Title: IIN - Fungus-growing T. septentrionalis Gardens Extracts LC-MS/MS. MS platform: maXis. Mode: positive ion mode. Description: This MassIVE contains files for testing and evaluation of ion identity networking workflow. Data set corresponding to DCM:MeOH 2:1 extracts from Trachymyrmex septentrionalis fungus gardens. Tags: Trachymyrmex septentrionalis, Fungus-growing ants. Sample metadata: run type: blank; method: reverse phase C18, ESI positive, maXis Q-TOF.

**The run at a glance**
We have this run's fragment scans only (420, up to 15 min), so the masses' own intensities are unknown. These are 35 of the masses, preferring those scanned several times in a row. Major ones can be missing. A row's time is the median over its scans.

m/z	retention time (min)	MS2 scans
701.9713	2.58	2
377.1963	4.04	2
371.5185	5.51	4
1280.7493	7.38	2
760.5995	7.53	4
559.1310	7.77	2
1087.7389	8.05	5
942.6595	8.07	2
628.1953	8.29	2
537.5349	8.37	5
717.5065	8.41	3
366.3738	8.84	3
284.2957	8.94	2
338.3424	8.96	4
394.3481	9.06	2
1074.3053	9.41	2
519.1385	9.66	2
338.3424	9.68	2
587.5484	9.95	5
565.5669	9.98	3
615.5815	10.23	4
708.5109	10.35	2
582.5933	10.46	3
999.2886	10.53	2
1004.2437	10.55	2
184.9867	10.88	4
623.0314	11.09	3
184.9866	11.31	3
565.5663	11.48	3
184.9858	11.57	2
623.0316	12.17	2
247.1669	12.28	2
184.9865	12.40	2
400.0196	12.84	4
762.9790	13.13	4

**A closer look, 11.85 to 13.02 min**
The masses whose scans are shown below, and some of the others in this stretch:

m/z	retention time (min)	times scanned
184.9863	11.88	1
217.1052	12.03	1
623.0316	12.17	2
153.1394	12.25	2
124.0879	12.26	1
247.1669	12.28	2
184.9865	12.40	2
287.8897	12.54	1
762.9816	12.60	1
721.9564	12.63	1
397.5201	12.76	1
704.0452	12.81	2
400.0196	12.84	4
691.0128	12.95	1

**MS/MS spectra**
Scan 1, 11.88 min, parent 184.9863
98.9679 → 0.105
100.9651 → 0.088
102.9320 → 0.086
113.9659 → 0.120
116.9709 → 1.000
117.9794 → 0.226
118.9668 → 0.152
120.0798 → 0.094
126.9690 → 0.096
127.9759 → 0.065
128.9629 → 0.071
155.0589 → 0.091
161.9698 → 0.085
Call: Likely inorganic or metal-containing ion. Estimated probability 0.80.

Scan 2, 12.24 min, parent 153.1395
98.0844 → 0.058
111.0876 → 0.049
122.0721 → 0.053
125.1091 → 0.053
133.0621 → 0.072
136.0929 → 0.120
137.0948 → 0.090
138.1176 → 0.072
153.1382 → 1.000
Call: Ion formula probably C9H17N2+. This scan alone may not settle the call.

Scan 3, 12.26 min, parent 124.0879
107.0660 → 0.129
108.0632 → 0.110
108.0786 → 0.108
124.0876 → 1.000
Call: Ion formula probably C6H10N3+. This scan alone may not settle the call.

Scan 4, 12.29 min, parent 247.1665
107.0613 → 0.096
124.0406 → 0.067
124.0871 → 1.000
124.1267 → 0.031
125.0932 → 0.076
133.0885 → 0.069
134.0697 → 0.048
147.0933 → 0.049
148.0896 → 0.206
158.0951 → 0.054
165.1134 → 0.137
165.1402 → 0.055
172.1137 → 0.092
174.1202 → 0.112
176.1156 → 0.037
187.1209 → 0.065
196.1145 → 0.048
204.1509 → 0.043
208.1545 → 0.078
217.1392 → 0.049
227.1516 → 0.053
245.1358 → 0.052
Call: Composition C12H19N6+; not identified further. This scan alone may not settle the call. Estimated probability 0.96.
Fragment ions:
m/z 208.1545 C10H18N5+ (loss of C2HN)
m/z 165.1134 C8H13N4+ (loss of C4H6N2)
m/z 124.0871 C6H10N3+
m/z 107.0613 C6H7N2+

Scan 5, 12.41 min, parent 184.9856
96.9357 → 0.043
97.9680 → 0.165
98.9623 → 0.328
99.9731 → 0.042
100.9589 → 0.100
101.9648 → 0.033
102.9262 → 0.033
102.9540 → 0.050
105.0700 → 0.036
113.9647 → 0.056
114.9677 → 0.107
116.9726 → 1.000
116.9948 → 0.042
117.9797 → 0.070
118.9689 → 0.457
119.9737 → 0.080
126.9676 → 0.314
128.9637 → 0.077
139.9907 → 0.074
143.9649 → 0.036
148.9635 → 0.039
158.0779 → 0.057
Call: Likely inorganic or metal-containing ion. Estimated probability 0.80.

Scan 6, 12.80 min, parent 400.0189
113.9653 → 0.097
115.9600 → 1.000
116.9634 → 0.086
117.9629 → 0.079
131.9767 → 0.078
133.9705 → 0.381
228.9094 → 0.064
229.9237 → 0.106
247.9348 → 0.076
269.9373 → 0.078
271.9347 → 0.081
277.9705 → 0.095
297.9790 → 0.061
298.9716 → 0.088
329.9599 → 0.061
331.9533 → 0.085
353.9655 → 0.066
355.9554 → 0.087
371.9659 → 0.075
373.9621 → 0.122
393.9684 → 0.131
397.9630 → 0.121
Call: Likely inorganic or metal-containing ion. Estimated probability 0.80.

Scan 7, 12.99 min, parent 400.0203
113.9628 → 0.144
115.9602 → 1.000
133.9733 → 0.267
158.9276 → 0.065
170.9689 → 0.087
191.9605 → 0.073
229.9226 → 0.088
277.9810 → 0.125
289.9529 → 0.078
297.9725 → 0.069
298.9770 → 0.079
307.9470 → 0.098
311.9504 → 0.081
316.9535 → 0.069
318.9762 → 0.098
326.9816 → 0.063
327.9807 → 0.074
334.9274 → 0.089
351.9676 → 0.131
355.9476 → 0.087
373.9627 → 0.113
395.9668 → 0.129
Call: Likely inorganic or metal-containing ion. This scan alone may not settle the call. Estimated probability 0.69.

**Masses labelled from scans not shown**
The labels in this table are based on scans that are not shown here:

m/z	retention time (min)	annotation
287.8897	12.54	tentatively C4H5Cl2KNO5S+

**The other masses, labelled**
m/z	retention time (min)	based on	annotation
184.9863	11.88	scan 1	probably an inorganic or metal-containing ion
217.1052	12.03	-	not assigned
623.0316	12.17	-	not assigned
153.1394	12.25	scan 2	tentatively C9H17N2+
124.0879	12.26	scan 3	tentatively C6H10N3+
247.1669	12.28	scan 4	probably C12H19N6+
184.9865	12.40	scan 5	probably an inorganic or metal-containing ion
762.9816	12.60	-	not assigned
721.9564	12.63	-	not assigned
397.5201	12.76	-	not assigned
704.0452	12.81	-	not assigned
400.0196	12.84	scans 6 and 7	probably an inorganic or metal-containing ion
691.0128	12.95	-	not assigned